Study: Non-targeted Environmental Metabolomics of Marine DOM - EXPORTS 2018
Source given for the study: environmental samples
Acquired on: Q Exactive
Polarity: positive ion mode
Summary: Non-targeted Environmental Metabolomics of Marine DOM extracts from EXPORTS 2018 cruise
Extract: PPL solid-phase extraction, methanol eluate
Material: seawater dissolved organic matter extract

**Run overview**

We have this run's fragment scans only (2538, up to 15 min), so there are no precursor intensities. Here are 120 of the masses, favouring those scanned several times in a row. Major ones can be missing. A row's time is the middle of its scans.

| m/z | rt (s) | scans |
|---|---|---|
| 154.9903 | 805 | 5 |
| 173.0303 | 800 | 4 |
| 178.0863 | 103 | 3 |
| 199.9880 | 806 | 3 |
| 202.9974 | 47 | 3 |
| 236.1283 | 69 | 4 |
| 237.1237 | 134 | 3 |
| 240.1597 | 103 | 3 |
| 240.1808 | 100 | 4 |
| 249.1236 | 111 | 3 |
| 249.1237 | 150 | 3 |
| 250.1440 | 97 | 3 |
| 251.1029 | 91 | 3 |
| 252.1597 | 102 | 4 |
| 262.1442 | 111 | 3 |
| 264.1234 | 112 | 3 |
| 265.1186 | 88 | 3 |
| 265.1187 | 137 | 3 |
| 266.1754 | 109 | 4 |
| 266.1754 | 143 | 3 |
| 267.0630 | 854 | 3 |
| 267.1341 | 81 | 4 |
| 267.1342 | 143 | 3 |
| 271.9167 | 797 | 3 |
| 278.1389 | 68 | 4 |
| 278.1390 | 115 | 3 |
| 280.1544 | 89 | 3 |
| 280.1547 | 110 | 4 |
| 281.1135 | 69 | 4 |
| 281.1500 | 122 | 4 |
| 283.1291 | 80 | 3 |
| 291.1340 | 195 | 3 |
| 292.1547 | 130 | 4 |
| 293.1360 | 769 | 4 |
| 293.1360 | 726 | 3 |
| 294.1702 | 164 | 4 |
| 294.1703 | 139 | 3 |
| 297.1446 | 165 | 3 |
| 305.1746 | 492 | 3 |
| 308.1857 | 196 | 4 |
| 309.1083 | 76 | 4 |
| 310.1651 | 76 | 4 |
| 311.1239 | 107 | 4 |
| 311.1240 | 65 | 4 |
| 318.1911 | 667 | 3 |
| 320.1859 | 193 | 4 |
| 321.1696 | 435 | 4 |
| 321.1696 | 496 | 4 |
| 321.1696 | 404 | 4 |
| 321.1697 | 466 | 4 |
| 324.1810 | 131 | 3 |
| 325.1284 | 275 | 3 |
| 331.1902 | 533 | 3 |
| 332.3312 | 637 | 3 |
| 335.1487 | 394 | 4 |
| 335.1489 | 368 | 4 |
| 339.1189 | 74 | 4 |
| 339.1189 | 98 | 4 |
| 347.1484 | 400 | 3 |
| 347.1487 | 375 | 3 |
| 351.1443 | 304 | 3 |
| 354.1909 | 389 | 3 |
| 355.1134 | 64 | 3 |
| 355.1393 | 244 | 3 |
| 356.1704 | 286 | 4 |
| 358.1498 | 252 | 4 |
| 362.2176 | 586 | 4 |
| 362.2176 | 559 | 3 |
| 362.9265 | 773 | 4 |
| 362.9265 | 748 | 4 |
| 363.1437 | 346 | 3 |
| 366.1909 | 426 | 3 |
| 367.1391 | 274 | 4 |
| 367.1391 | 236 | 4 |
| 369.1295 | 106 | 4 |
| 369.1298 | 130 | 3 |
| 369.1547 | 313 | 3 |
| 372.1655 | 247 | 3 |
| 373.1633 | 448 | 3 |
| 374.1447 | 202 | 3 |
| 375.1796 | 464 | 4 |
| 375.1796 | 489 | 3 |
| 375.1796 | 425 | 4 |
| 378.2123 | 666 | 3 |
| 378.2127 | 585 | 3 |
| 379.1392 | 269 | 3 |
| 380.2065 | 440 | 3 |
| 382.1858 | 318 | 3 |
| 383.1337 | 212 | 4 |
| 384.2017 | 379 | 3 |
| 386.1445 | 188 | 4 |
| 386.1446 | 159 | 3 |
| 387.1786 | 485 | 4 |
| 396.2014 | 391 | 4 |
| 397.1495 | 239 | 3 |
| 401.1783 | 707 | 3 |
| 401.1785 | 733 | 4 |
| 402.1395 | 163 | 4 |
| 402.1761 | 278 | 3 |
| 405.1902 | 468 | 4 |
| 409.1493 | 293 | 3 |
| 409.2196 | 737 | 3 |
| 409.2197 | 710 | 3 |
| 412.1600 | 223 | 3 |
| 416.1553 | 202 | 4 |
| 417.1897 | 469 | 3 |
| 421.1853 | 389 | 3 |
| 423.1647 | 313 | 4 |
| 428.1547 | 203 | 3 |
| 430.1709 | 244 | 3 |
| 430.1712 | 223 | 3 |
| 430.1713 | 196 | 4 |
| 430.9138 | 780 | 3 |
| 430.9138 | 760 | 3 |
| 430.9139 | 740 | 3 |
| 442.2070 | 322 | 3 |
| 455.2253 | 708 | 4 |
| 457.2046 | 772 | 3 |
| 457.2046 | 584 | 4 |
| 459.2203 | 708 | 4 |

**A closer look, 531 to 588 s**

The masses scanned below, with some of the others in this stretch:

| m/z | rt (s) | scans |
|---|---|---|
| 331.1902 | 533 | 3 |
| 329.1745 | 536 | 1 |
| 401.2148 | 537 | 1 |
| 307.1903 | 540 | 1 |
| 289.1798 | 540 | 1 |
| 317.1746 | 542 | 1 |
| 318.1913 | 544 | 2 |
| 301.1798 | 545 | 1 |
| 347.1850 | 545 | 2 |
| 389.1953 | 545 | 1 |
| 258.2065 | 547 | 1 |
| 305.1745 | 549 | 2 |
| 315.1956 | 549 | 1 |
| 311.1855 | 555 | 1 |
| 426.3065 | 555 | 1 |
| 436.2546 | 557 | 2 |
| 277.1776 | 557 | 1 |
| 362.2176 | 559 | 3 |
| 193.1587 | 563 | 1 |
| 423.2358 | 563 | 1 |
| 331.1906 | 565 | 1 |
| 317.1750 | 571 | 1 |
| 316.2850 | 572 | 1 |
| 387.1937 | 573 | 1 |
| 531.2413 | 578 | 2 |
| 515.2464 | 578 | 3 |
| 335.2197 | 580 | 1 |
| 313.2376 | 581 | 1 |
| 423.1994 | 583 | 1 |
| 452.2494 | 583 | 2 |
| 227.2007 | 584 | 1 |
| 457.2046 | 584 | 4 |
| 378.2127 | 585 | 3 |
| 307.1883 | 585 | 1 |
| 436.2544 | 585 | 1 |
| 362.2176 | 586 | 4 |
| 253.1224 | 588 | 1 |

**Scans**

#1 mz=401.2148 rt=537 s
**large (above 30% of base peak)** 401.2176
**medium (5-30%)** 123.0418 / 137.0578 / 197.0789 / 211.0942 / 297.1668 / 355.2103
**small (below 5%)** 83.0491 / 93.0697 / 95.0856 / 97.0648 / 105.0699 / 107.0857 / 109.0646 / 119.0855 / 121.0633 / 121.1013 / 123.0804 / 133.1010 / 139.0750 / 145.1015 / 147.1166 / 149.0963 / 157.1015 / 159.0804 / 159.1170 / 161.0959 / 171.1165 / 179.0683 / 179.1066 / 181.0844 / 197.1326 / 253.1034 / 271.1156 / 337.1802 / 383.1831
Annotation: Neutral losses: CH2O2 to 355.2103. Fragments with one fitting formula: 171.1165 C13H15+, 159.1170 C12H15+, 157.1015 C12H13+, 149.0963 C10H13O+, 147.1166 C11H15+, 145.1015 C11H13+, 133.1010 C10H13+, 121.1013 C9H13+, 119.0855 C9H11+, 109.0646 C7H9O+, 107.0857 C8H11+, 105.0699 C8H9+, 97.0648 C6H9O+, 95.0856 C7H11+, 93.0697 C7H9+, 83.0491 C5H7O+. Ranked ion formulas (unconfirmed): C18H34NaO8+ 0.21.

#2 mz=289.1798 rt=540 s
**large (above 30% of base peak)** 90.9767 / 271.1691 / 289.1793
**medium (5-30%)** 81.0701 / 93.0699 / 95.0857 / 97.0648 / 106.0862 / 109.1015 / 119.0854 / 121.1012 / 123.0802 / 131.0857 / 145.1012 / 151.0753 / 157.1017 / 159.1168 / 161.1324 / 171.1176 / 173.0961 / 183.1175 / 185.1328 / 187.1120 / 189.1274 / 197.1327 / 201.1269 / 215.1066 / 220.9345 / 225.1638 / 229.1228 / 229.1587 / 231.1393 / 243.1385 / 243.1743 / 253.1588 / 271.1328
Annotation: Ion formula C18H25O3+; adduct and structure open.
Assigned peaks:
81.0701: C6H9+
93.0699: C7H9+ (loss of C11H16O3)
95.0857: C7H11+ (loss of C11H14O3)
97.0648: C6H9O+ (loss of C12H16O2)
109.1015: C8H13+ (loss of C10H12O3)
119.0854: C9H11+ (loss of C9H14O3)
121.1012: C9H13+ (loss of C9H12O3)
131.0857: C10H11+ (loss of C8H14O3)
145.1012: C11H13+ (loss of C7H12O3)
151.0753: C9H11O2+ (loss of C9H14O)
157.1017: C12H13+ (loss of C6H12O3)
159.1168: C12H15+ (loss of C6H10O3)
161.1324: C12H17+ (loss of C6H8O3)
171.1176: C13H15+ (loss of C5H10O3)
173.0961: C12H13O+ (loss of C6H12O2)
183.1175: C14H15+ (loss of C4H10O3)
185.1328: C14H17+ (loss of C4H8O3)
187.1120: C13H15O+ (loss of C5H10O2)
189.1274: C13H17O+ (loss of C5H8O2)
197.1327: C15H17+ (loss of C3H8O3)
201.1269: C14H17O+ (loss of C4H8O2)
215.1066: C14H15O2+ (loss of C4H10O)
225.1638: C17H21+ (loss of CH2O2 + H2O)
229.1228: C15H17O2+ (loss of C3H8O)
229.1587: C16H21O+ (loss of C2H4O2)
243.1385: C16H19O2+ (loss of C2H6O)
243.1743: C17H23O+ (loss of CH2O2)
253.1588: C18H21O+ (loss of 2 H2O)
271.1691: C18H23O2+ (loss of H2O)
289.1793: C18H25O3+ precursor

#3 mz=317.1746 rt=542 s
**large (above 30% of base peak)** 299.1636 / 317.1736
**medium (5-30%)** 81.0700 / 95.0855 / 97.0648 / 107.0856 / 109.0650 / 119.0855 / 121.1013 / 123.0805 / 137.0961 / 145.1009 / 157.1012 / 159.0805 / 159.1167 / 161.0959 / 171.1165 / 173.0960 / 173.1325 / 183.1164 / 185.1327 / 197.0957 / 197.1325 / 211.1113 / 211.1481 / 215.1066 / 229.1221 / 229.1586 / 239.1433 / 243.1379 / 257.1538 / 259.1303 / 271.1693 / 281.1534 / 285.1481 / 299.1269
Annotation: Ion C19H25O4+, likely [M+H]+ of C19H24O4; structure open.
Assigned peaks:
81.0700: C6H9+
95.0855: C7H11+
97.0648: C6H9O+
107.0856: C8H11+
109.0650: C7H9O+
119.0855: C9H11+ (loss of C10H14O4)
121.1013: C9H13+ (loss of C10H12O4)
137.0961: C9H13O+ (loss of C10H12O3)
145.1009: C11H13+ (loss of C8H12O4)
157.1012: C12H13+ (loss of C7H12O4)
159.0805: C11H11O+ (loss of C8H14O3)
159.1167: C12H15+ (loss of C7H10O4)
161.0959: C11H13O+ (loss of C8H12O3)
171.1165: C13H15+ (loss of C6H10O4)
173.0960: C12H13O+ (loss of C7H12O3)
173.1325: C13H17+ (loss of C6H8O4)
183.1164: C14H15+ (loss of C5H10O4)
185.1327: C14H17+ (loss of C5H8O4)
197.0957: C14H13O+ (loss of C5H12O3)
197.1325: C15H17+ (loss of C4H8O4)
211.1113: C15H15O+ (loss of C4H10O3)
211.1481: C16H19+ (loss of C3H6O4)
215.1066: C14H15O2+ (loss of C5H10O2)
229.1221: C15H17O2+ (loss of C4H8O2)
229.1586: C16H21O+ (loss of C3H4O3)
239.1433: C17H19O+ (loss of C2H6O3)
243.1379: C16H19O2+ (loss of C3H6O2)
257.1538: C17H21O2+ (loss of C2H4O2)
271.1693: C18H23O2+ (loss of CH2O2)
281.1534: C19H21O2+ (loss of 2 H2O)
285.1481: C18H21O3+ (loss of CH4O)
299.1636: C19H23O3+ (loss of H2O)
317.1736: C19H25O4+ precursor

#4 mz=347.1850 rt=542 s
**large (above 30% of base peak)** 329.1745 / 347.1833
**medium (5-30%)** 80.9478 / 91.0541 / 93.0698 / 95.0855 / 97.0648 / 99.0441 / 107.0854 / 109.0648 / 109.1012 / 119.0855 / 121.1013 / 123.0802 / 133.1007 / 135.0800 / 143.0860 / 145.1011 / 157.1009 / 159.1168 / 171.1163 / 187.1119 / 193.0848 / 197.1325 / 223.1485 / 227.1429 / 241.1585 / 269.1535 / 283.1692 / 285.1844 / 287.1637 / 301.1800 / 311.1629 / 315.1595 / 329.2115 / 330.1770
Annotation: Ion formula C20H27O5+; adduct and structure open.
Assigned peaks:
91.0541: C7H7+
93.0698: C7H9+
95.0855: C7H11+
97.0648: C6H9O+
99.0441: C5H7O2+
107.0854: C8H11+
109.0648: C7H9O+
109.1012: C8H13+
119.0855: C9H11+
121.1013: C9H13+
133.1007: C10H13+
135.0800: C9H11O+
143.0860: C11H11+
145.1011: C11H13+
157.1009: C12H13+ (loss of C8H14O5)
159.1168: C12H15+ (loss of C8H12O5)
171.1163: C13H15+ (loss of C7H12O5)
187.1119: C13H15O+ (loss of C7H12O4)
197.1325: C15H17+ (loss of C5H10O5)
223.1485: C17H19+ (loss of C3H8O5)
227.1429: C16H19O+ (loss of C4H8O4)
241.1585: C17H21O+ (loss of C3H6O4)
269.1535: C18H21O2+ (loss of C2H6O3)
283.1692: C19H23O2+ (loss of CH2O2 + H2O)
285.1844: C19H25O2+ (loss of CH2O3)
287.1637: C18H23O3+ (loss of C2H4O2)
301.1800: C19H25O3+ (loss of CH2O2)
315.1595: C19H23O4+ (loss of CH4O)
329.1745: C20H25O4+ (loss of H2O)
347.1833: C20H27O5+ precursor

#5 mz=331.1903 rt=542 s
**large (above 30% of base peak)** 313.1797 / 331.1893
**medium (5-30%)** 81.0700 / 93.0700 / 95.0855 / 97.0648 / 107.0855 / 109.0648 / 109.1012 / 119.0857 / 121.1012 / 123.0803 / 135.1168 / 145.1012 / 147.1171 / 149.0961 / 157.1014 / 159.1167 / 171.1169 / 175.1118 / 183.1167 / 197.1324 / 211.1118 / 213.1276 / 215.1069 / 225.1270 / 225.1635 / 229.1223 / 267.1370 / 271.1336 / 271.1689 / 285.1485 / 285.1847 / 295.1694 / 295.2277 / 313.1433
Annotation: Ion formula C20H27O4+; adduct and structure open.
Assigned peaks:
81.0700: C6H9+
93.0700: C7H9+
95.0855: C7H11+
97.0648: C6H9O+
107.0855: C8H11+
109.0648: C7H9O+
109.1012: C8H13+
119.0857: C9H11+
121.1012: C9H13+
135.1168: C10H15+ (loss of C10H12O4)
145.1012: C11H13+ (loss of C9H14O4)
147.1171: C11H15+ (loss of C9H12O4)
149.0961: C10H13O+ (loss of C10H14O3)
157.1014: C12H13+ (loss of C8H14O4)
159.1167: C12H15+ (loss of C8H12O4)
171.1169: C13H15+ (loss of C7H12O4)
175.1118: C12H15O+ (loss of C8H12O3)
183.1167: C14H15+ (loss of C6H12O4)
197.1324: C15H17+ (loss of C5H10O4)
211.1118: C15H15O+ (loss of C5H12O3)
213.1276: C15H17O+ (loss of C5H10O3)
215.1069: C14H15O2+ (loss of C6H12O2)
225.1270: C16H17O+ (loss of C4H10O3)
225.1635: C17H21+ (loss of C3H6O4)
229.1223: C15H17O2+ (loss of C5H10O2)
267.1370: C18H19O2+
271.1336: C17H19O3+ (loss of C3H8O)
271.1689: C18H23O2+ (loss of C2H4O2)
285.1485: C18H21O3+ (loss of C2H6O)
285.1847: C19H25O2+ (loss of CH2O2)
295.1694: C20H23O2+ (loss of 2 H2O)
313.1797: C20H25O3+ (loss of H2O)
331.1893: C20H27O4+ precursor

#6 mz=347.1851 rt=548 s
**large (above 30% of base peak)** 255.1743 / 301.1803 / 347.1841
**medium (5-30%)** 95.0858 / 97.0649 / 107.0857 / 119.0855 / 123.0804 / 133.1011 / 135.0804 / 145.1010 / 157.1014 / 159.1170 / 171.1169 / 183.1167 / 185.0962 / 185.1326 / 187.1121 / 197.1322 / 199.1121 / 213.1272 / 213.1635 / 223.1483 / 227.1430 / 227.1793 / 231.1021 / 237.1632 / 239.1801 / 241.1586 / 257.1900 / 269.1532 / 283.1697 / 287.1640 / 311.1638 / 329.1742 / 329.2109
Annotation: Ion formula C20H27O5+; adduct and structure open.
Assigned peaks:
95.0858: C7H11+
97.0649: C6H9O+
107.0857: C8H11+
119.0855: C9H11+
133.1011: C10H13+
135.0804: C9H11O+
145.1010: C11H13+
157.1014: C12H13+ (loss of C8H14O5)
159.1170: C12H15+ (loss of C8H12O5)
171.1169: C13H15+ (loss of C7H12O5)
183.1167: C14H15+ (loss of C6H12O5)
185.0962: C13H13O+ (loss of C7H14O4)
185.1326: C14H17+ (loss of C6H10O5)
187.1121: C13H15O+ (loss of C7H12O4)
197.1322: C15H17+ (loss of C5H10O5)
199.1121: C14H15O+ (loss of C6H12O4)
213.1272: C15H17O+ (loss of C5H10O4)
213.1635: C16H21+ (loss of C4H6O5)
223.1483: C17H19+ (loss of C3H8O5)
227.1430: C16H19O+ (loss of C4H8O4)
227.1793: C17H23+ (loss of C3H4O5)
231.1021: C14H15O3+ (loss of C6H12O2)
237.1632: C18H21+ (loss of C2H6O5)
239.1801: C18H23+ (loss of C2H4O5)
241.1586: C17H21O+ (loss of C3H6O4)
255.1743: C18H23O+ (loss of C2H4O4)
257.1900: C18H25O+ (loss of C2H2O4)
269.1532: C18H21O2+ (loss of C2H6O3)
283.1697: C19H23O2+ (loss of CH2O2 + H2O)
287.1640: C18H23O3+ (loss of C2H4O2)
301.1803: C19H25O3+ (loss of CH2O2)
311.1638: C20H23O3+ (loss of 2 H2O)
329.1742: C20H25O4+ (loss of H2O)
347.1841: C20H27O5+ precursor

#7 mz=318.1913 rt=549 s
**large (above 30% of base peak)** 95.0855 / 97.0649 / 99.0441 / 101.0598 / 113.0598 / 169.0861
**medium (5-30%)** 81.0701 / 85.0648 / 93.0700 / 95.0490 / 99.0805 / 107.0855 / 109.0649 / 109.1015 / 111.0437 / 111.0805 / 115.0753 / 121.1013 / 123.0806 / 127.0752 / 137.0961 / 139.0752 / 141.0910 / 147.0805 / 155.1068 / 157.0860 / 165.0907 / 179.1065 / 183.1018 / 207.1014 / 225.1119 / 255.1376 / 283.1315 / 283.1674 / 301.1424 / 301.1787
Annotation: Ion C15H28NO6+, likely [M+NH4]+ of C15H24O6; structure open.
Assigned peaks:
81.0701: C6H9+
85.0648: C5H9O+
93.0700: C7H9+
95.0490: C6H7O+
95.0855: C7H11+
97.0649: C6H9O+
99.0441: C5H7O2+
99.0805: C6H11O+
101.0598: C5H9O2+
107.0855: C8H11+
109.0649: C7H9O+
109.1015: C8H13+
111.0437: C6H7O2+
111.0805: C7H11O+
113.0598: C6H9O2+
115.0753: C6H11O2+
121.1013: C9H13+ (loss of C6H15NO6)
127.0752: C7H11O2+ (loss of C8H17NO4)
137.0961: C9H13O+ (loss of C6H15NO5)
139.0752: C8H11O2+ (loss of C7H17NO4)
141.0910: C8H13O2+ (loss of C7H15NO4)
147.0805: C10H11O+
155.1068: C9H15O2+ (loss of C6H13NO4)
157.0860: C8H13O3+ (loss of C7H15NO3)
165.0907: C10H13O2+
169.0861: C9H13O3+ (loss of C6H15NO3)
183.1018: C10H15O3+ (loss of C5H13NO3)
207.1014: C12H15O3+
225.1119: C12H17O4+

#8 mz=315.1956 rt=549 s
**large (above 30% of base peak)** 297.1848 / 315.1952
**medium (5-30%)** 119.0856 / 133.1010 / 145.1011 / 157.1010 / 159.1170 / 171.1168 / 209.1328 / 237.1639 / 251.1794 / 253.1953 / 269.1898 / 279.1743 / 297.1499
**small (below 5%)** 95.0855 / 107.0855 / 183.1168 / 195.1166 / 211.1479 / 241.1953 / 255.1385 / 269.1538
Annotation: Ion formula C20H27O3+; adduct and structure open.
Assigned peaks:
95.0855: C7H11+
107.0855: C8H11+
119.0856: C9H11+ (loss of C11H16O3)
133.1010: C10H13+ (loss of C10H14O3)
145.1011: C11H13+ (loss of C9H14O3)
157.1010: C12H13+ (loss of C8H14O3)
159.1170: C12H15+ (loss of C8H12O3)
171.1168: C13H15+ (loss of C7H12O3)
183.1168: C14H15+ (loss of C6H12O3)
195.1166: C15H15+ (loss of C5H12O3)
209.1328: C16H17+ (loss of C4H10O3)
211.1479: C16H19+ (loss of C4H8O3)
237.1639: C18H21+ (loss of C2H6O3)
241.1953: C18H25+ (loss of C2H2O3)
251.1794: C19H23+ (loss of CH2O2 + H2O)
253.1953: C19H25+ (loss of CH2O3)
255.1385: C17H19O2+ (loss of C3H8O)
269.1538: C18H21O2+ (loss of C2H6O)
269.1898: C19H25O+ (loss of CH2O2)
279.1743: C20H23O+ (loss of 2 H2O)
297.1848: C20H25O2+ (loss of H2O)
315.1952: C20H27O3+ precursor

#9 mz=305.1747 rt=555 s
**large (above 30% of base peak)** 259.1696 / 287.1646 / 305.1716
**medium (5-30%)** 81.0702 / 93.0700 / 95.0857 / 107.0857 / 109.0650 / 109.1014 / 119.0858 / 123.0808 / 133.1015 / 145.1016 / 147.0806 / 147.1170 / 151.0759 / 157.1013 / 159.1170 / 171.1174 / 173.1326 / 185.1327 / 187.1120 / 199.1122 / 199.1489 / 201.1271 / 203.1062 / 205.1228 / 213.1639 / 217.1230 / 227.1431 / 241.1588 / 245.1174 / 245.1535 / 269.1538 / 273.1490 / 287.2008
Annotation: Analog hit: parthenolide | C=C1C(=O)OC2C1CCC(C)=CCCC1(C)OC21 | [M+H]+ | delta +56.0262 | +C3H4O. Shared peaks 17, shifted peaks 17. Formula C18H24O4, [M+H]+. The scaffold is a hypothesis.
Assigned peaks:
81.0702: C6H9+
93.0700: C7H9+
95.0857: C7H11+
107.0857: C8H11+ (loss of C10H14O4)
109.0650: C7H9O+ (loss of C11H16O3)
109.1014: C8H13+ (loss of C10H12O4)
119.0858: C9H11+ (loss of C9H14O4)
133.1015: C10H13+ (loss of C8H12O4)
145.1016: C11H13+ (loss of C7H12O4)
147.0806: C10H11O+ (loss of C8H14O3)
147.1170: C11H15+ (loss of C7H10O4)
151.0759: C9H11O2+ (loss of C9H14O2)
157.1013: C12H13+ (loss of C6H12O4)
159.1170: C12H15+ (loss of C6H10O4)
171.1174: C13H15+ (loss of C5H10O4)
185.1327: C14H17+ (loss of C4H8O4)
187.1120: C13H15O+ (loss of C5H10O3)
199.1122: C14H15O+ (loss of C4H10O3)
201.1271: C14H17O+ (loss of C4H8O3)
203.1062: C13H15O2+ (loss of C5H10O2)
217.1230: C14H17O2+ (loss of C4H8O2)
227.1431: C16H19O+ (loss of C2H6O3)
241.1588: C17H21O+ (loss of CH2O2 + H2O)
245.1174: C15H17O3+ (loss of C3H8O)
245.1535: C16H21O2+ (loss of C2H4O2)
259.1696: C17H23O2+ (loss of CH2O2)
269.1538: C18H21O2+ (loss of 2 H2O)
287.1646: C18H23O3+ (loss of H2O)
305.1716: C18H25O4+ precursor

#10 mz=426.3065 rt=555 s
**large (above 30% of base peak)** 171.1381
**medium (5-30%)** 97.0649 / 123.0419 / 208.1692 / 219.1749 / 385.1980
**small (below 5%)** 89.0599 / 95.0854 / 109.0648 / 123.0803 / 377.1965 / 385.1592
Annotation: Fragments with one fitting formula: 171.1381 C10H19O2+, 97.0649 C6H9O+. Ranked ion formulas (unconfirmed): C20H44NO8+ 0.43.

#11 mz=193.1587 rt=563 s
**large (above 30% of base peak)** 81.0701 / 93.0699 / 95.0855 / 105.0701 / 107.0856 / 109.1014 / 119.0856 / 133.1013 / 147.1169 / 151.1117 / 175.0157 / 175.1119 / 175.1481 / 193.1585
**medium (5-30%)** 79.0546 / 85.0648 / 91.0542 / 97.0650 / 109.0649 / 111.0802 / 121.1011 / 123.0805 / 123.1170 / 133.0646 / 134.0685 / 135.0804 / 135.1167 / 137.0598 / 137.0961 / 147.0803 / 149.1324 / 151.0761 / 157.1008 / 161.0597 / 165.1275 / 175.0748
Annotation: Ion formula C13H21O+; adduct and structure open. Possibly formed in the source.
Assigned peaks:
79.0546: C6H7+ (loss of C7H14O)
81.0701: C6H9+ (loss of C7H12O)
85.0648: C5H9O+ (loss of C8H12)
91.0542: C7H7+ (loss of C6H14O)
93.0699: C7H9+ (loss of C6H12O)
95.0855: C7H11+ (loss of C6H10O)
97.0650: C6H9O+ (loss of C7H12)
105.0701: C8H9+ (loss of C5H12O)
107.0856: C8H11+ (loss of C5H10O)
109.0649: C7H9O+ (loss of C6H12)
109.1014: C8H13+ (loss of C5H8O)
111.0802: C7H11O+ (loss of C6H10)
119.0856: C9H11+ (loss of C4H10O)
121.1011: C9H13+ (loss of C4H8O)
123.1170: C9H15+ (loss of C4H6O)
133.1013: C10H13+ (loss of C3H8O)
135.0804: C9H11O+ (loss of C4H10)
135.1167: C10H15+ (loss of C3H6O)
137.0961: C9H13O+ (loss of C4H8)
147.1169: C11H15+ (loss of C2H6O)
149.1324: C11H17+ (loss of C2H4O)
151.1117: C10H15O+ (loss of C3H6)
165.1275: C11H17O+ (loss of C2H4)
175.1481: C13H19+ (loss of H2O)
193.1585: C13H21O+ precursor

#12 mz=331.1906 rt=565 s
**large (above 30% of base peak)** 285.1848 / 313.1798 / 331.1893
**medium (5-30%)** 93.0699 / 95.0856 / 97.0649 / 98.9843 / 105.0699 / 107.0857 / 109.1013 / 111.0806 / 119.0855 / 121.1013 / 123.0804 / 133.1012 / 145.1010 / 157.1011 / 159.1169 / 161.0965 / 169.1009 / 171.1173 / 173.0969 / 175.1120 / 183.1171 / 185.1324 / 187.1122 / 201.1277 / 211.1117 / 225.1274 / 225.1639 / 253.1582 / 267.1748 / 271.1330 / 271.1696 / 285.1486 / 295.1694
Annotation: Ion formula C20H27O4+; adduct and structure open.
Assigned peaks:
93.0699: C7H9+
95.0856: C7H11+
97.0649: C6H9O+
105.0699: C8H9+
107.0857: C8H11+
109.1013: C8H13+
111.0806: C7H11O+
119.0855: C9H11+
121.1013: C9H13+
133.1012: C10H13+ (loss of C10H14O4)
145.1010: C11H13+ (loss of C9H14O4)
157.1011: C12H13+ (loss of C8H14O4)
159.1169: C12H15+ (loss of C8H12O4)
161.0965: C11H13O+ (loss of C9H14O3)
169.1009: C13H13+ (loss of C7H14O4)
171.1173: C13H15+ (loss of C7H12O4)
173.0969: C12H13O+ (loss of C8H14O3)
175.1120: C12H15O+ (loss of C8H12O3)
183.1171: C14H15+ (loss of C6H12O4)
185.1324: C14H17+ (loss of C6H10O4)
187.1122: C13H15O+ (loss of C7H12O3)
201.1277: C14H17O+ (loss of C6H10O3)
211.1117: C15H15O+ (loss of C5H12O3)
225.1274: C16H17O+ (loss of C4H10O3)
225.1639: C17H21+ (loss of C3H6O4)
253.1582: C18H21O+ (loss of C2H6O3)
267.1748: C19H23O+ (loss of CH2O2 + H2O)
271.1330: C17H19O3+ (loss of C3H8O)
271.1696: C18H23O2+ (loss of C2H4O2)
285.1486: C18H21O3+ (loss of C2H6O)
285.1848: C19H25O2+ (loss of CH2O2)
295.1694: C20H23O2+ (loss of 2 H2O)
313.1798: C20H25O3+ (loss of H2O)
331.1893: C20H27O4+ precursor

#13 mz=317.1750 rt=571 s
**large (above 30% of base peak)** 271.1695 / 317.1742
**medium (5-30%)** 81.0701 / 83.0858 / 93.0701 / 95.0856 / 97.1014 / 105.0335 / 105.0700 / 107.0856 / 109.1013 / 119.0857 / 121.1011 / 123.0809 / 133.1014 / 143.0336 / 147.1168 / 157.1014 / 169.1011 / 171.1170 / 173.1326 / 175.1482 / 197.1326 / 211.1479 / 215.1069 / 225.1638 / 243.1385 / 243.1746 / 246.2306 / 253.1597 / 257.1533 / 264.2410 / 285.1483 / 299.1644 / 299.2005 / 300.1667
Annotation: Ion formula C19H25O4+; adduct and structure open.
Assigned peaks:
81.0701: C6H9+
83.0858: C6H11+
93.0701: C7H9+
95.0856: C7H11+
97.1014: C7H13+
105.0335: C7H5O+
105.0700: C8H9+
107.0856: C8H11+
109.1013: C8H13+
119.0857: C9H11+ (loss of C10H14O4)
121.1011: C9H13+ (loss of C10H12O4)
133.1014: C10H13+ (loss of C9H12O4)
143.0336: C6H7O4+ (loss of C13H18)
147.1168: C11H15+ (loss of C8H10O4)
157.1014: C12H13+ (loss of C7H12O4)
169.1011: C13H13+ (loss of C6H12O4)
171.1170: C13H15+ (loss of C6H10O4)
173.1326: C13H17+ (loss of C6H8O4)
175.1482: C13H19+ (loss of C6H6O4)
197.1326: C15H17+ (loss of C4H8O4)
211.1479: C16H19+ (loss of C3H6O4)
215.1069: C14H15O2+ (loss of C5H10O2)
225.1638: C17H21+ (loss of C2H4O4)
243.1385: C16H19O2+ (loss of C3H6O2)
243.1746: C17H23O+ (loss of C2H2O3)
253.1597: C18H21O+ (loss of CH2O2 + H2O)
257.1533: C17H21O2+ (loss of C2H4O2)
271.1695: C18H23O2+ (loss of CH2O2)
285.1483: C18H21O3+ (loss of CH4O)
299.1644: C19H23O3+ (loss of H2O)
317.1742: C19H25O4+ precursor

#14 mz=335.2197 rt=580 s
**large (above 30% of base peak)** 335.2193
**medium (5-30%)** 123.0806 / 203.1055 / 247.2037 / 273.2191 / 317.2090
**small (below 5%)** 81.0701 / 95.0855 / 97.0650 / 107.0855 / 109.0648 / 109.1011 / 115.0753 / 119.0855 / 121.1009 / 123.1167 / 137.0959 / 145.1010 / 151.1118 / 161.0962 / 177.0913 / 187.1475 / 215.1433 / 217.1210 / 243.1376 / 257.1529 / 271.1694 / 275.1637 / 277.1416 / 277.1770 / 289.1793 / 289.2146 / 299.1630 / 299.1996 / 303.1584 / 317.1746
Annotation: Ion C18H32NaO4+, likely [M+Na]+ of C18H32O4; structure open.
Assigned peaks:
81.0701: C6H9+
95.0855: C7H11+
97.0650: C6H9O+
107.0855: C8H11+
109.0648: C7H9O+
109.1011: C8H13+
115.0753: C6H11O2+
119.0855: C9H11+
121.1009: C9H13+
123.1167: C9H15+
137.0959: C9H13O+ (loss of C9H19NaO3)
145.1010: C11H13+
151.1118: C10H15O+ (loss of C8H17NaO3)
161.0962: C11H13O+
177.0913: C11H13O2+
215.1433: C15H19O+
247.2037: C15H28NaO+ (loss of C3H4O3)
273.2191: C17H30NaO+ (loss of CH2O3)
277.1416: C14H22NaO4+ (loss of C4H10)
277.1770: C15H26NaO3+ (loss of C3H6O)
289.2146: C17H30NaO2+ (loss of CH2O2)
317.2090: C18H30NaO3+ (loss of H2O)
335.2193: C18H32NaO4+ precursor

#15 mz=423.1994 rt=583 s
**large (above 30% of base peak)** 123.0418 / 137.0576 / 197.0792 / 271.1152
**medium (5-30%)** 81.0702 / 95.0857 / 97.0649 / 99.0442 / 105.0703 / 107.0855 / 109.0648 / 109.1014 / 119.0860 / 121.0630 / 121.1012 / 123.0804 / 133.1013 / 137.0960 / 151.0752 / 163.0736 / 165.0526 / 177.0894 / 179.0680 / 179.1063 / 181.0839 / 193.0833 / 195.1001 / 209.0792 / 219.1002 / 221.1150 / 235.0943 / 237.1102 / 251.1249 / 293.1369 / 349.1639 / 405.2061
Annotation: Ion C20H32NaO8+, likely [M+Na]+ of C20H32O8; structure open.
Assigned peaks:
81.0702: C6H9+
95.0857: C7H11+
97.0649: C6H9O+
99.0442: C5H7O2+
105.0703: C8H9+
107.0855: C8H11+
109.0648: C7H9O+
109.1014: C8H13+
119.0860: C9H11+
121.0630: C6H10NaO+
121.1012: C9H13+
123.0418: C5H8NaO2+
133.1013: C10H13+
137.0576: C6H10NaO2+
137.0960: C9H13O+
151.0752: C9H11O2+
163.0736: C8H12NaO2+
165.0526: C7H10NaO3+
177.0894: C9H14NaO2+
179.0680: C8H12NaO3+
179.1063: C11H15O2+
181.0839: C8H14NaO3+
193.0833: C9H14NaO3+
195.1001: C9H16NaO3+
197.0792: C8H14NaO4+
209.0792: C9H14NaO4+
219.1002: C11H16NaO3+
221.1150: C11H18NaO3+
235.0943: C11H16NaO4+ (loss of C9H16O4)
237.1102: C11H18NaO4+ (loss of C9H14O4)
251.1249: C12H20NaO4+ (loss of C8H12O4)
271.1152: C11H20NaO6+ (loss of C9H12O2)
293.1369: C14H22NaO5+ (loss of C6H10O3)
349.1639: C19H25O6+

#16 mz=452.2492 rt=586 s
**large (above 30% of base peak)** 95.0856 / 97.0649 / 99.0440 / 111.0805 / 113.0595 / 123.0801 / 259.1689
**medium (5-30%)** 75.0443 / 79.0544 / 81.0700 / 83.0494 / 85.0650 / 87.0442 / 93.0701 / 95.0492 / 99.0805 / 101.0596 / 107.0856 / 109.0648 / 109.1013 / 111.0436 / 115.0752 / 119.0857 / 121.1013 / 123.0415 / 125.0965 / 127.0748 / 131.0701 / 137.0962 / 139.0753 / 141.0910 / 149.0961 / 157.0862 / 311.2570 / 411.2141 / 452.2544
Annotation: Ion C20H38NO10+, likely [M+NH4]+ of C20H34O10; structure open.
Assigned peaks:
75.0443: C3H7O2+
79.0544: C6H7+
81.0700: C6H9+
83.0494: C5H7O+
85.0650: C5H9O+
87.0442: C4H7O2+
93.0701: C7H9+
95.0492: C6H7O+
95.0856: C7H11+
97.0649: C6H9O+
99.0440: C5H7O2+
99.0805: C6H11O+
101.0596: C5H9O2+
107.0856: C8H11+
109.0648: C7H9O+
109.1013: C8H13+
111.0436: C6H7O2+
111.0805: C7H11O+
113.0595: C6H9O2+
115.0752: C6H11O2+
119.0857: C9H11+
121.1013: C9H13+
125.0965: C8H13O+
127.0748: C7H11O2+
131.0701: C6H11O3+
137.0962: C9H13O+
139.0753: C8H11O2+
141.0910: C8H13O2+
149.0961: C10H13O+
157.0862: C8H13O3+
259.1689: C17H23O2+
311.2570: C19H35O3+ (loss of CH3NO7)
452.2544: C20H38NO10+ precursor

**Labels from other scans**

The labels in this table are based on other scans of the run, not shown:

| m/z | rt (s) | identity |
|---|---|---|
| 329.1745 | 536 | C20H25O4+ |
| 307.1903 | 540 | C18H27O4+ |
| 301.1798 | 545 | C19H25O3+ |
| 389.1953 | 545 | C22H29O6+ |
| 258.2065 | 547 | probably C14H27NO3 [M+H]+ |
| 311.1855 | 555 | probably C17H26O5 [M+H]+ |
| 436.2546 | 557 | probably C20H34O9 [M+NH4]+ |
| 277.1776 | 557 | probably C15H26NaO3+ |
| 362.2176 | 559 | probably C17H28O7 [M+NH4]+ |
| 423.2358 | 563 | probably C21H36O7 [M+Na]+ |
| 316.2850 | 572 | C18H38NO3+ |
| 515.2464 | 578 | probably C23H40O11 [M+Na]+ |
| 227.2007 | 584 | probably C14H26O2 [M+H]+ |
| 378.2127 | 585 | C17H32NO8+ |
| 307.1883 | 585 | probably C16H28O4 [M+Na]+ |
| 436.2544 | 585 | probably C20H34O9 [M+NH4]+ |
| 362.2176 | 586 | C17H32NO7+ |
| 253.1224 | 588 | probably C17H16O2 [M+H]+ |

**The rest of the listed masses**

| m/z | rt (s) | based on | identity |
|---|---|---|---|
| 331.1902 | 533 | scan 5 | C20H27O4+ |
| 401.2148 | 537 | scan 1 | unknown |
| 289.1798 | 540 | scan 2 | C18H25O3+ |
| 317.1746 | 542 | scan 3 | probably C19H24O4 [M+H]+ |
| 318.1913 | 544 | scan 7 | probably C15H24O6 [M+NH4]+ |
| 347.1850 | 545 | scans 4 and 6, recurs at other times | C20H27O5+ (perhaps background, or a peak's tail) |
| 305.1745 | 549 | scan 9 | probably C18H24O4 [M+H]+ |
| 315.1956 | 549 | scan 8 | C20H27O3+ |
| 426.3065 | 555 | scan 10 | unknown |
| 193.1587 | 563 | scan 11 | C13H21O+ |
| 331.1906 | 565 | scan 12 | C20H27O4+ |
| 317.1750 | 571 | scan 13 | C19H25O4+ |
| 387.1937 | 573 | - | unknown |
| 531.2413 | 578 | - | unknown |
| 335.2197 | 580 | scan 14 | probably C18H32O4 [M+Na]+ |
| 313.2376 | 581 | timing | probably [M+H]+ of the molecule that gives 335.2197 (C18H32O4) |
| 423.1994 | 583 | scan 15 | probably C20H32O8 [M+Na]+ |
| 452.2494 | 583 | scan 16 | probably C20H34O10 [M+NH4]+ |
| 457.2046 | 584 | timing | probably [M+Na]+ of the molecule that gives 452.2494 (C20H34O10) |

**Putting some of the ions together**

- At 580 s, 2 masses probably come from one molecule, C18H32O4: 335.2197 [M+Na]+ and 313.2376 [M+H]+.
- At 583 s, 2 masses probably come from one molecule, C20H34O10: 452.2494 [M+NH4]+ and 457.2046 [M+Na]+.